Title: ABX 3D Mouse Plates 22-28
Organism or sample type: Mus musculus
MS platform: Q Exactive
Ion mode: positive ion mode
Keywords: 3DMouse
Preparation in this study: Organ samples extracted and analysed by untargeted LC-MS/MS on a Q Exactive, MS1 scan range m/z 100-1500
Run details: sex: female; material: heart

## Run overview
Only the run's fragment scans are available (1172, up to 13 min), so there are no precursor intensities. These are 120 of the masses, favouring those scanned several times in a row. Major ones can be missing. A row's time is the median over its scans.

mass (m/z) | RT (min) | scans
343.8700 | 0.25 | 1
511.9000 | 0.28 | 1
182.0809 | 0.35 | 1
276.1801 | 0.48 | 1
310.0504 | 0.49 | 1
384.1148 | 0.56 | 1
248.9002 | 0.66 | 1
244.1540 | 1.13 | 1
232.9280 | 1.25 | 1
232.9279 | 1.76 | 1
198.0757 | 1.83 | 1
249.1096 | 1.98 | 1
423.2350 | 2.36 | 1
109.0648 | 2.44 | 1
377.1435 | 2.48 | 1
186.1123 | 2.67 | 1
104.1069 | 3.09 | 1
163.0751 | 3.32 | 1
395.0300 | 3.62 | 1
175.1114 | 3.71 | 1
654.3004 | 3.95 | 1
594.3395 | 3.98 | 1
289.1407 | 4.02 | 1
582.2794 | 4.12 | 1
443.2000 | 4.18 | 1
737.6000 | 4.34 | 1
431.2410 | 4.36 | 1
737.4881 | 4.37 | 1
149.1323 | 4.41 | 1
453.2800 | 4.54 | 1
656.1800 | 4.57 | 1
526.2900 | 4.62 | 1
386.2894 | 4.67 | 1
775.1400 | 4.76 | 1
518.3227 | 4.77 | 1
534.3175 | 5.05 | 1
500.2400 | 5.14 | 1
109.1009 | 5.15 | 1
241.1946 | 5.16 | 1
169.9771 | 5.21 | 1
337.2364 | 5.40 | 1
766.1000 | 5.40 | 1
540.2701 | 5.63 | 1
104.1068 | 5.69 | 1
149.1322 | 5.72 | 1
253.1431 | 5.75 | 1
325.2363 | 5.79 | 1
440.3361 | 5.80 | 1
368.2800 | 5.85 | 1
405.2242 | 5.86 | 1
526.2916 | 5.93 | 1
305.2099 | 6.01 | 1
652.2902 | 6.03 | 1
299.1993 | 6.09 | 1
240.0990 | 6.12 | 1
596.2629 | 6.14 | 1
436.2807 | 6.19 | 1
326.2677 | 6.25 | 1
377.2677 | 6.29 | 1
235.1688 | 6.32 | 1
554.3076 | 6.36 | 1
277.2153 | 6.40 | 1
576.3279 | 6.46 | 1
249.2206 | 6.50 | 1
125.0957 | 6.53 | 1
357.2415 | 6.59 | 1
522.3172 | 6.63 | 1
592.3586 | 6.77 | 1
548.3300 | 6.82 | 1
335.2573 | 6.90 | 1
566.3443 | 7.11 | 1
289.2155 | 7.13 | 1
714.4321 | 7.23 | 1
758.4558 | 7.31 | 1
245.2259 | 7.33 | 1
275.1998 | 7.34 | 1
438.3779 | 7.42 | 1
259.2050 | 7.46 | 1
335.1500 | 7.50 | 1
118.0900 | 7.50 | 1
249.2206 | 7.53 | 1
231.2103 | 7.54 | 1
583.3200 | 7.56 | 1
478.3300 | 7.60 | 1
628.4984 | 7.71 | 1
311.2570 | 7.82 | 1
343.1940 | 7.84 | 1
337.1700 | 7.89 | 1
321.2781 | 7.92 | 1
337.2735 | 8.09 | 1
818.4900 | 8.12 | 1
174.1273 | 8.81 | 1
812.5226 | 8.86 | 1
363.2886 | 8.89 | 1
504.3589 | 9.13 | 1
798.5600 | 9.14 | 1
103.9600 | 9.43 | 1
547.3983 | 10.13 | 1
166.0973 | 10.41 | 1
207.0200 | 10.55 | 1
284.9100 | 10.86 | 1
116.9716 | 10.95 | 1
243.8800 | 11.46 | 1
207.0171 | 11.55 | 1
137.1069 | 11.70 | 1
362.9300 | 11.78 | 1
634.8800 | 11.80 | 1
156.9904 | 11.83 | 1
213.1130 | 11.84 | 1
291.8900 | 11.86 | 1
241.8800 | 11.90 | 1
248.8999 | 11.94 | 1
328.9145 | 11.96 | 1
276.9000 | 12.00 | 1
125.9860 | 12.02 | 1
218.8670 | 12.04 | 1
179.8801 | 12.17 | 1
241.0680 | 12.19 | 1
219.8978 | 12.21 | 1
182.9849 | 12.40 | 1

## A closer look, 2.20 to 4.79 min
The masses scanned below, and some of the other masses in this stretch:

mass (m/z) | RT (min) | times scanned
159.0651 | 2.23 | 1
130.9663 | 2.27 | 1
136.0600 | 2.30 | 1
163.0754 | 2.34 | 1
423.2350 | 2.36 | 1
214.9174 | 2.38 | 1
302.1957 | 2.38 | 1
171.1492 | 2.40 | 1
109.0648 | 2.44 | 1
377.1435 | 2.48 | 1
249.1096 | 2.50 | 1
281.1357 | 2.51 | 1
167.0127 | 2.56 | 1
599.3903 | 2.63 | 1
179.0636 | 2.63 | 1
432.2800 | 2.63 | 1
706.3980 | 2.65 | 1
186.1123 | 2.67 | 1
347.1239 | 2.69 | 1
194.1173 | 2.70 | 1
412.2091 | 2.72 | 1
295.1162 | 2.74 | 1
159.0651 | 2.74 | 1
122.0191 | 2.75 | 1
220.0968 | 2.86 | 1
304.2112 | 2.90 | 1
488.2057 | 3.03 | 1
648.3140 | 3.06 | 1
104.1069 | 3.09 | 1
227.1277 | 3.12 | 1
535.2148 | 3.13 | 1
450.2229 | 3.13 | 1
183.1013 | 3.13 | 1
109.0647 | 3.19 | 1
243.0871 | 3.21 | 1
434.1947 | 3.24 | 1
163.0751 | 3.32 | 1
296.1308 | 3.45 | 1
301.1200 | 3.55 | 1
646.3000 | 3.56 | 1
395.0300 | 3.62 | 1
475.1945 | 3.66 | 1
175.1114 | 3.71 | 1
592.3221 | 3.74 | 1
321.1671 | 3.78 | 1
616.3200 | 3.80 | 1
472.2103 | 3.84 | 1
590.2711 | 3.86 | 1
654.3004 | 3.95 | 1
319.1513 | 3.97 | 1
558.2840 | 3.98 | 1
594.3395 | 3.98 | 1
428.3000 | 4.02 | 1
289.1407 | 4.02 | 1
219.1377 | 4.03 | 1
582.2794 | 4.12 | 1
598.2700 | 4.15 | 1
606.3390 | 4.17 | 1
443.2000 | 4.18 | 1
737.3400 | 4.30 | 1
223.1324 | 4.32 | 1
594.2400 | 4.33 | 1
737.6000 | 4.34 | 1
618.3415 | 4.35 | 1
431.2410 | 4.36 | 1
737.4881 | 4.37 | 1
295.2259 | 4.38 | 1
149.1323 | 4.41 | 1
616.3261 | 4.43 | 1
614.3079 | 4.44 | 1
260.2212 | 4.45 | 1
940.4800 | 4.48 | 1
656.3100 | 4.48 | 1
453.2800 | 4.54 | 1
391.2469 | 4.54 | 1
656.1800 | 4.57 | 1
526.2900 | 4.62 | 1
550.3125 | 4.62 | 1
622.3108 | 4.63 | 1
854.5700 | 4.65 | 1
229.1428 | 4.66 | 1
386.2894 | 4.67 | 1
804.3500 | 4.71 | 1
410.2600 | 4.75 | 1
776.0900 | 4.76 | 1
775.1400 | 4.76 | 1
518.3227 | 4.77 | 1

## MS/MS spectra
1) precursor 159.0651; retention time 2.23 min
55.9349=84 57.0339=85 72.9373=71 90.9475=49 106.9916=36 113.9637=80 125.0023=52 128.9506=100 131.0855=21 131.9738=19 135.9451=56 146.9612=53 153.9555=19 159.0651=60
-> Best ion formula, uncertain: C7H11O4+. Much of the strong signal is not assigned to this ion.

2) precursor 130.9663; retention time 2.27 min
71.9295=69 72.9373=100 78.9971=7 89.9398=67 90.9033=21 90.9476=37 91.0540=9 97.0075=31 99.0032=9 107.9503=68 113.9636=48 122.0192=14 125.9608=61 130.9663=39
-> Reads as iron adduct ion (FeC2H5NO2+). Estimated probability 0.97.

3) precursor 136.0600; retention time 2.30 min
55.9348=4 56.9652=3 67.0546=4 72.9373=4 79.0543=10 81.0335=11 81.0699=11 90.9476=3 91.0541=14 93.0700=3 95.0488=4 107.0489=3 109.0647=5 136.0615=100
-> By mass alone: 67.0546 C5H7+. Formula: undetermined. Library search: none.

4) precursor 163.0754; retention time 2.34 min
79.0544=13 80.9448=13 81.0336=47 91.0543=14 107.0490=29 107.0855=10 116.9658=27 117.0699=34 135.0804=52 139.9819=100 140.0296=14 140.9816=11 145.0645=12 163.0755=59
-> The ion is C10H11O2+. Estimated probability 0.93.
Fragment ions:
  163.0755 C10H11O2+ (precursor)
  145.0645 C10H9O+ loss of H2O
  135.0804 C9H11O+ loss of CO
  117.0699 C9H9+ loss of CH2O2
  107.0855 C8H11+ loss of C2O2
  107.0490 C7H7O+ loss of C3H4O
  91.0543 C7H7+ loss of C3H4O2
  81.0336 C5H5O+ loss of C5H6O
  79.0544 C6H7+ loss of C4H4O2

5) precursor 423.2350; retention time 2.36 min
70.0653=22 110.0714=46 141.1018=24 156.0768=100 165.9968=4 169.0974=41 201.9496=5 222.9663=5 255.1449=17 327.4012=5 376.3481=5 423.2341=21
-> Ion C19H31N6O5+, likely [M+H]+ of C19H30N6O5; structure open. Estimated probability 0.87. Class: Polypeptides.
Structure candidates for C19H30N6O5 [M+H]+, most likely first:
  CC(NC(=O)C1CCCN1)C(=O)NC(C(=O)NC(Cc1cnc[nH]1)C(=O)O)C(C)C (in silico): 13%
  CC(N)C(=O)N1CCCC1C(=O)NC(C(=O)NC(Cc1cnc[nH]1)C(=O)O)C(C)C (in silico): 8%
  something else: 79%
Fragment ions:
  423.2341 C19H31N6O5+ (precursor)
  255.1449 C11H19N4O3+
  169.0974 C8H13N2O2+
  156.0768 C6H10N3O2+
  141.1018 C7H13N2O+
  110.0714 C5H8N3+
  70.0653 C4H8N+

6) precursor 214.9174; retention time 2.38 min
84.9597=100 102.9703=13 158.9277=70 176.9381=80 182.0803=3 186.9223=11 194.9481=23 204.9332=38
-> Likely inorganic or metal-containing ion. Estimated probability 0.80.

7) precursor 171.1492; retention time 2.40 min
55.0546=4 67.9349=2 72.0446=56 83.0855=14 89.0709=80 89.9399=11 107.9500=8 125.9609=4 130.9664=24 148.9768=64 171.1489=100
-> Tentatively 3-Cyclohexyl-1,1-dimethylurea, CN(C)C(=O)NC1CCCCC1 (C9H18N2O, [M+H]+). Estimated probability 0.60.
Structure candidates for C9H18N2O [M+H]+, most likely first:
  3-Cyclohexyl-1,1-dimethylurea, CN(C)C(=O)NC1CCCCC1: 60%
  something else: 40%
Fragment ions:
  171.1489 C9H19N2O+ (precursor)
  89.0709 C3H9N2O+ loss of C6H10
  83.0855 C6H11+ loss of C3H8N2O
  72.0446 C3H6NO+ loss of C6H13N
  55.0546 C4H7+

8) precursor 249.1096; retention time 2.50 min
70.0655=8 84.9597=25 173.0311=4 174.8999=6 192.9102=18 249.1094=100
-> Likely inorganic or metal-containing ion. This scan alone may not settle the call. Estimated probability 0.78.

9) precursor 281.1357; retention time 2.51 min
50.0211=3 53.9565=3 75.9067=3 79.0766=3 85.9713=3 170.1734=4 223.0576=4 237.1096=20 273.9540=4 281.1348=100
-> Best ion formula, uncertain: C13H22NaO5+. This scan alone may not settle the call. Estimated probability 0.88.
Fragment ions:
  281.1348 C13H22NaO5+ (precursor)
  237.1096 C11H18NaO4+ loss of C2H4O
  223.0576 C9H12NaO5+ loss of C4H10

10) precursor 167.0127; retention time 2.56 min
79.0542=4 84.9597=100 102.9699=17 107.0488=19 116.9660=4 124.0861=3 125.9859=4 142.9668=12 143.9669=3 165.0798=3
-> Likely inorganic or metal-containing ion. Estimated probability 0.80.

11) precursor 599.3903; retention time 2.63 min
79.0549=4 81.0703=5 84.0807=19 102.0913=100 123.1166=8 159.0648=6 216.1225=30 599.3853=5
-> By mass alone: 123.1166 C9H15+, 102.0913 C5H12NO+, 84.0807 C5H10N+. Often a marker: 84.0807 (lysine or pipecolate immonium); isomers are possible. Ranked ion formulas (unconfirmed): C31H55N2O9+ 0.14. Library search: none.

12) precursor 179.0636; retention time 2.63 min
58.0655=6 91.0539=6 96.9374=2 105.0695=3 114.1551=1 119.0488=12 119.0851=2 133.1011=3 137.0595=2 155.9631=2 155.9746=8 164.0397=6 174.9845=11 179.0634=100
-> By mass alone: 119.0851 C9H11+, 105.0695 C8H9+, 91.0539 C7H7+. Often a marker: 91.0539 (benzyl or tropylium); isomers are possible. Formula: undetermined. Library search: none.

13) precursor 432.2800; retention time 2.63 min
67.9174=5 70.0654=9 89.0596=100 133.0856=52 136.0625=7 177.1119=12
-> [M+NH4]+ of C18H38O10, probably Nonaethylene glycol, OCCOCCOCCOCCOCCOCCOCCOCCOCCO. Estimated probability 0.85. Class: Organooxygen compounds.
Structure candidates for C18H38O10 [M+NH4]+, most likely first:
  Nonaethylene glycol, OCCOCCOCCOCCOCCOCCOCCOCCOCCO: 85%
  something else: 15%
Fragment ions:
  177.1119 C8H17O4+
  133.0856 C6H13O3+
  89.0596 C4H9O2+

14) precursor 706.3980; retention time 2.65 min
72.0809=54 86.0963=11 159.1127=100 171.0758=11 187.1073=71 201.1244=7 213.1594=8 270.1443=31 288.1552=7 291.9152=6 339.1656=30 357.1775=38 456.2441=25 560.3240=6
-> Best ion formula, uncertain: C30H56N7O12+. This scan alone may not settle the call. Estimated probability 0.73.
Structure candidates for C30H55N7O12 [M+H]+, most likely first:
  CC(C)CC(NC(=O)C(NC(=O)C(CO)NC(=O)C(NC(=O)C(NC(=O)C(N)CO)C(C)C)C(C)O)C(C)C)C(=O)NC(C(=O)O)C(C)O (in silico): 11%
  something else: 89%
Fragment ions:
  560.3240 C20H46N7O11+
  270.1443 C12H20N3O4+
  213.1594 C11H21N2O2+
  187.1073 C8H15N2O3+
  171.0758 C7H11N2O3+
  159.1127 C7H15N2O2+
  86.0963 C5H12N+
  72.0809 C4H10N+

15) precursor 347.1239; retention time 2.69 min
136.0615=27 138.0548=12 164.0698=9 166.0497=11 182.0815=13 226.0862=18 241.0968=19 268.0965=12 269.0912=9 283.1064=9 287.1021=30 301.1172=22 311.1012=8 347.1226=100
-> Best ion formula, uncertain: C17H19N2O6+. Estimated probability 0.57.
Structure candidates for C17H18N2O6 [M+H]+, most likely first:
  O=Cc1cc(CCC(=O)O)c(Cc2[nH]c(C=O)cc2CCC(=O)O)[nH]1: 14%
  something else: 86%
Fragment ions:
  347.1226 C17H19N2O6+ (precursor)
  311.1012 C17H15N2O4+ loss of 2 H2O
  301.1172 C16H17N2O4+ loss of CH2O2
  287.1021 C15H15N2O4+ loss of C2H4O2
  283.1064 C16H15N2O3+ loss of CH2O2 + H2O
  269.0912 C15H13N2O3+ loss of C2H6O3
  268.0965 C16H14NO3+ loss of CH5NO3
  241.0968 C14H13N2O2+
  226.0862 C14H12NO2+
  182.0815 C9H12NO3+
  166.0497 C8H8NO3+
  164.0698 C9H10NO2+
  138.0548 C7H8NO2+

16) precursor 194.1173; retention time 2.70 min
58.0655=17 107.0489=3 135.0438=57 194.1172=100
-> Tentatively (4-carboxyphenyl)methyl-trimethylazanium, C[N+](C)(C)Cc1ccc(C(=O)O)cc1 (C11H16NO2, [M]+). Estimated probability 0.58.
Structure candidates for C11H16NO2 [M]+, most likely first:
  (4-carboxyphenyl)methyl-trimethylazanium, C[N+](C)(C)Cc1ccc(C(=O)O)cc1: 58%
  (3-carboxyphenyl)methyl-trimethylazanium, C[N+](C)(C)Cc1cccc(C(=O)O)c1: 6%
  something else: 36%
Fragment ions:
  194.1172 C11H16NO2+ (precursor)
  135.0438 C8H7O2+ loss of C3H9N
  107.0489 C7H7O+ loss of C4H9NO
  58.0655 C3H8N+

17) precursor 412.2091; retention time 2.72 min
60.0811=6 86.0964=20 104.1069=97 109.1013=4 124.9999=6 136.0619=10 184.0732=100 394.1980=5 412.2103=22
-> Tentatively the lipid LPC 9:1;O (C17H34NO8P, [M+H]+). Estimated probability 0.76.
Fragment ions:
  412.2103 C17H35NO8P+ (precursor)
  394.1980 C17H33NO7P+ loss of H2O
  184.0732 C5H15NO4P+
  124.9999 C2H6O4P+
  109.1013 C8H13+
  104.1069 C5H14NO+
  86.0964 C5H12N+
  60.0811 C3H10N+

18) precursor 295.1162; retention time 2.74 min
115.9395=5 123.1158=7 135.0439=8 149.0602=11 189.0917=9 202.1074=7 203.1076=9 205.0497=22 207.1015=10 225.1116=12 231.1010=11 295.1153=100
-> Precursor loses CH2O2 + H2O to 231.1010. Ranked ion formulas (unconfirmed): C15H19O6+ 0.38. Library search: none.

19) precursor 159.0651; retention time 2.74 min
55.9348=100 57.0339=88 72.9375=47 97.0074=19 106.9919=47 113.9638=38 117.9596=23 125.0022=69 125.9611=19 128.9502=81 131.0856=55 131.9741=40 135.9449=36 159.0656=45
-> Best ion formula, uncertain: C7H11O4+. This scan alone may not settle the call. Much of the strong signal is not assigned to this ion.

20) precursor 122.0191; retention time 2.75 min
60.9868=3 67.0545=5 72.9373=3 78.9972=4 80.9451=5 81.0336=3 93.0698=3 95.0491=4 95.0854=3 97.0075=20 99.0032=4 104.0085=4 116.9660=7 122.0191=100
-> Precursor loses H2O to 104.0085. Formula: undetermined. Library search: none.

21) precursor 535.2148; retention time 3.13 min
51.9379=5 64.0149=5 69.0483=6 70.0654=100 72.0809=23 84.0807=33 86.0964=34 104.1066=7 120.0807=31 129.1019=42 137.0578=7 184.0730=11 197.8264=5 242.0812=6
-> By mass alone: 129.1019 C6H13N2O+, 120.0807 C8H10N+, 104.1066 C5H14NO+, 86.0964 C5H12N+, 84.0807 C5H10N+, 72.0809 C4H10N+, 70.0654 C4H8N+. Often a marker: 120.0807 (phenylalanine immonium), 84.0807 (lysine or pipecolate immonium), 70.0654 (proline immonium); isomers are possible. Ranked ion formulas (unconfirmed): C26H32N4NaO7+ 0.12. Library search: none.

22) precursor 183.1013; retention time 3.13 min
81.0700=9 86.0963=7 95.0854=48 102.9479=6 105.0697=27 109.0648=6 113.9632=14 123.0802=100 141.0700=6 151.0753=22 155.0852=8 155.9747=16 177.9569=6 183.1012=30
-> The ion is C10H15O3+. Estimated probability 1.00.
Fragment ions:
  183.1012 C10H15O3+ (precursor)
  151.0753 C9H11O2+ loss of CH4O
  123.0802 C8H11O+ loss of C2H4O2
  109.0648 C7H9O+ loss of C3H6O2
  105.0697 C8H9+ loss of C2H6O3
  95.0854 C7H11+ loss of C3H4O3
  81.0700 C6H9+

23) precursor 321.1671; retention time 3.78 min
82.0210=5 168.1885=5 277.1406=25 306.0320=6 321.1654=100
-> The ion is C16H26NaO5+. Estimated probability 0.92.
Fragment ions:
  321.1654 C16H26NaO5+ (precursor)
  277.1406 C14H22NaO4+ loss of C2H4O

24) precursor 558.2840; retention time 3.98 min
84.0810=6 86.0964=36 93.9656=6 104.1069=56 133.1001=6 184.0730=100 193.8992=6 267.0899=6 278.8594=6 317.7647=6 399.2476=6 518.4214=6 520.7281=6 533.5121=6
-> By mass alone: 104.1069 C5H14NO+, 86.0964 C5H12N+, 84.0810 C5H10N+. Often a marker: 104.1069 (choline); isomers are possible. Formula: undetermined. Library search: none.

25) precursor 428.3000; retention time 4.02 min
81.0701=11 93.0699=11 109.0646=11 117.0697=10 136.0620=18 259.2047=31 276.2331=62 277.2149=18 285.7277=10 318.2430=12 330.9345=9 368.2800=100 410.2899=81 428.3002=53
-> Best ion formula, uncertain: C23H42NO6+. Estimated probability 0.66.
Fragment ions:
  428.3002 C23H42NO6+ (precursor)
  410.2899 C23H40NO5+ loss of H2O
  368.2800 C21H38NO4+ loss of C2H4O2
  318.2430 C20H32NO2+
  277.2149 C18H29O2+
  117.0697 C9H9+
  109.0646 C7H9O+
  93.0699 C7H9+
  81.0701 C6H9+

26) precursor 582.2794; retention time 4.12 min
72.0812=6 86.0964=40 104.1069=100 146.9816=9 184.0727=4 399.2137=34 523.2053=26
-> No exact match. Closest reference: LPC O-16:1 ([M+Na]+ 502.3268), shifted by +79.9568 (+O3S). Likely C24H50NO9PS, observed as [M+Na]+. The formula is firmer than the structure.
Fragment ions:
  146.9816 C2H5NaO4P+
  104.1069 C5H14NO+
  86.0964 C5H12N+

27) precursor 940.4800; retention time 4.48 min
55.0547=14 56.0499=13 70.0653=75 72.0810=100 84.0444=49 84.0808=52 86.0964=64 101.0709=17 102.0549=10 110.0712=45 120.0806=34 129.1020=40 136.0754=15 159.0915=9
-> By mass alone: 159.0915 C10H11N2+, 136.0754 C8H10NO+, 129.1020 C6H13N2O+, 120.0806 C8H10N+, 110.0712 C5H8N3+, 102.0549 C4H8NO2+, 101.0709 C4H9N2O+, 86.0964 C5H12N+, 84.0808 C5H10N+, 84.0444 C4H6NO+, 72.0810 C4H10N+, 70.0653 C4H8N+, 56.0499 C3H6N+, 55.0547 C4H7+. Often a marker: 136.0754 (tyrosine immonium), 120.0806 (phenylalanine immonium), 110.0712 (histidine immonium); isomers are possible. Formula: undetermined. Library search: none.

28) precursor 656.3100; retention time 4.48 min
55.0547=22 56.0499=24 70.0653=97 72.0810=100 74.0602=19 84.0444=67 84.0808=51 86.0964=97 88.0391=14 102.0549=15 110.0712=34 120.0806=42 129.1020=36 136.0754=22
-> By mass alone: 136.0754 C8H10NO+, 129.1020 C6H13N2O+, 120.0806 C8H10N+, 110.0712 C5H8N3+, 102.0549 C4H8NO2+, 88.0391 C3H6NO2+, 86.0964 C5H12N+, 84.0808 C5H10N+, 84.0444 C4H6NO+, 74.0602 C3H8NO+, 72.0810 C4H10N+, 70.0653 C4H8N+, 56.0499 C3H6N+, 55.0547 C4H7+. Often a marker: 136.0754 (tyrosine immonium), 120.0806 (phenylalanine immonium), 110.0712 (histidine immonium); isomers are possible. Ranked ion formulas (unconfirmed): C41H42N3O5+ 0.12. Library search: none.

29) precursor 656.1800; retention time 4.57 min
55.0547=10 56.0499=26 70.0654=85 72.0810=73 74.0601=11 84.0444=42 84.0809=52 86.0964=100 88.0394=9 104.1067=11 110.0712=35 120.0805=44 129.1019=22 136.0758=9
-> By mass alone: 136.0758 C8H10NO+, 129.1019 C6H13N2O+, 120.0805 C8H10N+, 110.0712 C5H8N3+, 104.1067 C5H14NO+, 88.0394 C3H6NO2+, 86.0964 C5H12N+, 84.0809 C5H10N+, 84.0444 C4H6NO+, 74.0601 C3H8NO+, 72.0810 C4H10N+, 70.0654 C4H8N+, 56.0499 C3H6N+, 55.0547 C4H7+. Often a marker: 120.0805 (phenylalanine immonium), 110.0712 (histidine immonium), 86.0964 (leucine or isoleucine immonium); isomers are possible. Ranked ion formulas (unconfirmed): C22H35N5O16P+ 0.09. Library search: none.

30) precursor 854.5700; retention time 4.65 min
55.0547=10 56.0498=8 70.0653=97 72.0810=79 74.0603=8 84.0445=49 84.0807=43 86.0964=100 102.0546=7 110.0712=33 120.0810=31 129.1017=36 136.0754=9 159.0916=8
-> By mass alone: 159.0916 C10H11N2+, 136.0754 C8H10NO+, 120.0810 C8H10N+, 110.0712 C5H8N3+, 102.0546 C4H8NO2+, 86.0964 C5H12N+, 84.0807 C5H10N+, 84.0445 C4H6NO+, 74.0603 C3H8NO+, 72.0810 C4H10N+, 70.0653 C4H8N+, 56.0498 C3H6N+, 55.0547 C4H7+. Often a marker: 120.0810 (phenylalanine immonium), 110.0712 (histidine immonium), 84.0807 (lysine or pipecolate immonium); isomers are possible. Formula: undetermined. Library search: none.

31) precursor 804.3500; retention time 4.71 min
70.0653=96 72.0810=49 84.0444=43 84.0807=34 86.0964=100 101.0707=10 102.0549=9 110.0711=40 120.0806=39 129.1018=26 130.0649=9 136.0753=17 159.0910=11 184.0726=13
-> By mass alone: 159.0910 C10H11N2+, 136.0753 C8H10NO+, 130.0649 C9H8N+, 129.1018 C6H13N2O+, 120.0806 C8H10N+, 110.0711 C5H8N3+, 102.0549 C4H8NO2+, 101.0707 C4H9N2O+, 86.0964 C5H12N+, 84.0807 C5H10N+, 84.0444 C4H6NO+, 72.0810 C4H10N+, 70.0653 C4H8N+. Often a marker: 136.0753 (tyrosine immonium), 120.0806 (phenylalanine immonium), 110.0711 (histidine immonium); isomers are possible. Formula: undetermined. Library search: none.

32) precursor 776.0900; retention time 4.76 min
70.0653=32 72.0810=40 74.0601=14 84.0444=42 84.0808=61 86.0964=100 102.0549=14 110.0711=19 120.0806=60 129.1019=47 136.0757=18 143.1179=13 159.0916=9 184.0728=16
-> By mass alone: 159.0916 C10H11N2+, 143.1179 C7H15N2O+, 136.0757 C8H10NO+, 129.1019 C6H13N2O+, 120.0806 C8H10N+, 110.0711 C5H8N3+, 102.0549 C4H8NO2+, 86.0964 C5H12N+, 84.0808 C5H10N+, 84.0444 C4H6NO+, 74.0601 C3H8NO+, 72.0810 C4H10N+, 70.0653 C4H8N+. Often a marker: 136.0757 (tyrosine immonium), 120.0806 (phenylalanine immonium), 110.0711 (histidine immonium); isomers are possible. Formula: undetermined. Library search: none.

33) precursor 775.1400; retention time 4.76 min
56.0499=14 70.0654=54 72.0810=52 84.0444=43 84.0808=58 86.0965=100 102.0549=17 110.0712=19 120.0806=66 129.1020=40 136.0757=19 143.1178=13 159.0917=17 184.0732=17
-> By mass alone: 159.0917 C10H11N2+, 143.1178 C7H15N2O+, 136.0757 C8H10NO+, 129.1020 C6H13N2O+, 120.0806 C8H10N+, 110.0712 C5H8N3+, 102.0549 C4H8NO2+, 86.0965 C5H12N+, 84.0808 C5H10N+, 84.0444 C4H6NO+, 72.0810 C4H10N+, 70.0654 C4H8N+, 56.0499 C3H6N+. Often a marker: 159.0917 (tryptophan immonium), 136.0757 (tyrosine immonium), 120.0806 (phenylalanine immonium); isomers are possible. Formula: undetermined. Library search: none.

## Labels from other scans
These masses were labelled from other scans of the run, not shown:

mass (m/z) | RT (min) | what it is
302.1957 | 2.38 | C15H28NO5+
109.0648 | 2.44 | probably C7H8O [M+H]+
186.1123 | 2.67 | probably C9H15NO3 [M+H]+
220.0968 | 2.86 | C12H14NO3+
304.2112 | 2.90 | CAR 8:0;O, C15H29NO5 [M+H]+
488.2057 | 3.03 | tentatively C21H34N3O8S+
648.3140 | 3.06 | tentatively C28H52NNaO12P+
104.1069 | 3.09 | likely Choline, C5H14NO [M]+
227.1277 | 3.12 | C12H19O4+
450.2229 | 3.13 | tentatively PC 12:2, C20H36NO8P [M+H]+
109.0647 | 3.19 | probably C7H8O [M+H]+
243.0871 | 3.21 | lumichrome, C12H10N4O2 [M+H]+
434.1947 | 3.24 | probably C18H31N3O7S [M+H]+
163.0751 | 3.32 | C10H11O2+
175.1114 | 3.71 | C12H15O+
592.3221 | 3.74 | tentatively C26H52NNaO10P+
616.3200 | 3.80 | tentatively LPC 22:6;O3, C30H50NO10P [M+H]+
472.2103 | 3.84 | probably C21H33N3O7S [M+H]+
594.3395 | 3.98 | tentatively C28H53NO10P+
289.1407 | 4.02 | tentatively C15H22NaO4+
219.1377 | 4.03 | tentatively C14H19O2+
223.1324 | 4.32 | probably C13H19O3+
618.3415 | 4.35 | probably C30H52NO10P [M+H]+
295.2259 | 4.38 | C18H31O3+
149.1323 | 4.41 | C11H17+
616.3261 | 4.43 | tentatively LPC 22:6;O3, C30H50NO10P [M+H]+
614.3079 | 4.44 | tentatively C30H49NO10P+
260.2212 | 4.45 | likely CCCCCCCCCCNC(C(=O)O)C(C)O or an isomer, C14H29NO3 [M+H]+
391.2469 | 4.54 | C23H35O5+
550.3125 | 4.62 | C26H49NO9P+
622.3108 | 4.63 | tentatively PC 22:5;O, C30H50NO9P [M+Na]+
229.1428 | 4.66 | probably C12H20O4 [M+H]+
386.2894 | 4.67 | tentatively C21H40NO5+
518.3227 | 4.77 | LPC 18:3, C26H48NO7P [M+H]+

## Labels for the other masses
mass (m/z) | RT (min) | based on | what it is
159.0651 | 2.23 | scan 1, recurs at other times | tentatively C7H11O4+ (the spectrum may be mixed) (perhaps background, or a peak's tail)
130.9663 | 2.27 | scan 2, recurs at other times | probably an iron adduct ion (perhaps background, or a peak's tail)
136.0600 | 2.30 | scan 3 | unknown
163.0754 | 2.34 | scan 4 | C10H11O2+
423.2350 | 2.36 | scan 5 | probably C19H30N6O5 [M+H]+
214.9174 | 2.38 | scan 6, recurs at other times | probably an inorganic or metal-containing ion (perhaps background, or a peak's tail)
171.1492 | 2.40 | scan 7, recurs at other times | tentatively 3-Cyclohexyl-1,1-dimethylurea, C9H18N2O [M+H]+ (perhaps background, or a peak's tail)
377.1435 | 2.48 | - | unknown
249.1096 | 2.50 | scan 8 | probably an inorganic or metal-containing ion
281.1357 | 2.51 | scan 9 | tentatively C13H22NaO5+
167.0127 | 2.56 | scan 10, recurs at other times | probably an inorganic or metal-containing ion (perhaps background, or a peak's tail)
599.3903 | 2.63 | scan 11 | unknown
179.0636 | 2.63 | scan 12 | unknown
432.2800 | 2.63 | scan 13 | likely Nonaethylene glycol, C18H38O10 [M+NH4]+, usually a lab contaminant
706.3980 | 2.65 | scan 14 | tentatively C30H56N7O12+
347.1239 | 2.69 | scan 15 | tentatively C17H19N2O6+
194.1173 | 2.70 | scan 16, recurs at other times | tentatively (4-carboxyphenyl)methyl-trimethylazanium, C11H16NO2 [M]+, usually a lab contaminant (perhaps background, or a peak's tail)
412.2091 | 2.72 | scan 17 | tentatively LPC 9:1;O, C17H34NO8P [M+H]+
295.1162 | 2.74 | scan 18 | unknown
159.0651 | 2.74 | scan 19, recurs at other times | tentatively C7H11O4+ (the spectrum may be mixed) (perhaps background, or a peak's tail)
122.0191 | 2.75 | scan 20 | unknown
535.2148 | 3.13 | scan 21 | unknown
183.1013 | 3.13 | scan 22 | C10H15O3+
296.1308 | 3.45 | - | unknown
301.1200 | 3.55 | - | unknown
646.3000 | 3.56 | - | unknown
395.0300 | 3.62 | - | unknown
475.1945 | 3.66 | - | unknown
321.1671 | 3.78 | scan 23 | C16H26NaO5+
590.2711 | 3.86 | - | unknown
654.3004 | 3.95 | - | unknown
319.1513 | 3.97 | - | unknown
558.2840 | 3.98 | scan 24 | unknown
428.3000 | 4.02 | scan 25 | tentatively C23H42NO6+
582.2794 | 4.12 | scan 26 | probably C24H50NO9PS [M+Na]+
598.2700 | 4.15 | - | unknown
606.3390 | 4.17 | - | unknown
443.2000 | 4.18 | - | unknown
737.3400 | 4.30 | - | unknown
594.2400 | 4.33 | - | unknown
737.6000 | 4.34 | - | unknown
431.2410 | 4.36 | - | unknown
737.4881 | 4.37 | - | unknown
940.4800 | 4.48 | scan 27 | unknown
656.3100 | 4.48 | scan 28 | unknown
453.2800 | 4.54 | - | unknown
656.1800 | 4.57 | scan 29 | unknown
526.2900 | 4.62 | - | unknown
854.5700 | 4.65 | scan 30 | unknown
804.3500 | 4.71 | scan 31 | unknown
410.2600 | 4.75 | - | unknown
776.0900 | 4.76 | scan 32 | unknown
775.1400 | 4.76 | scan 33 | unknown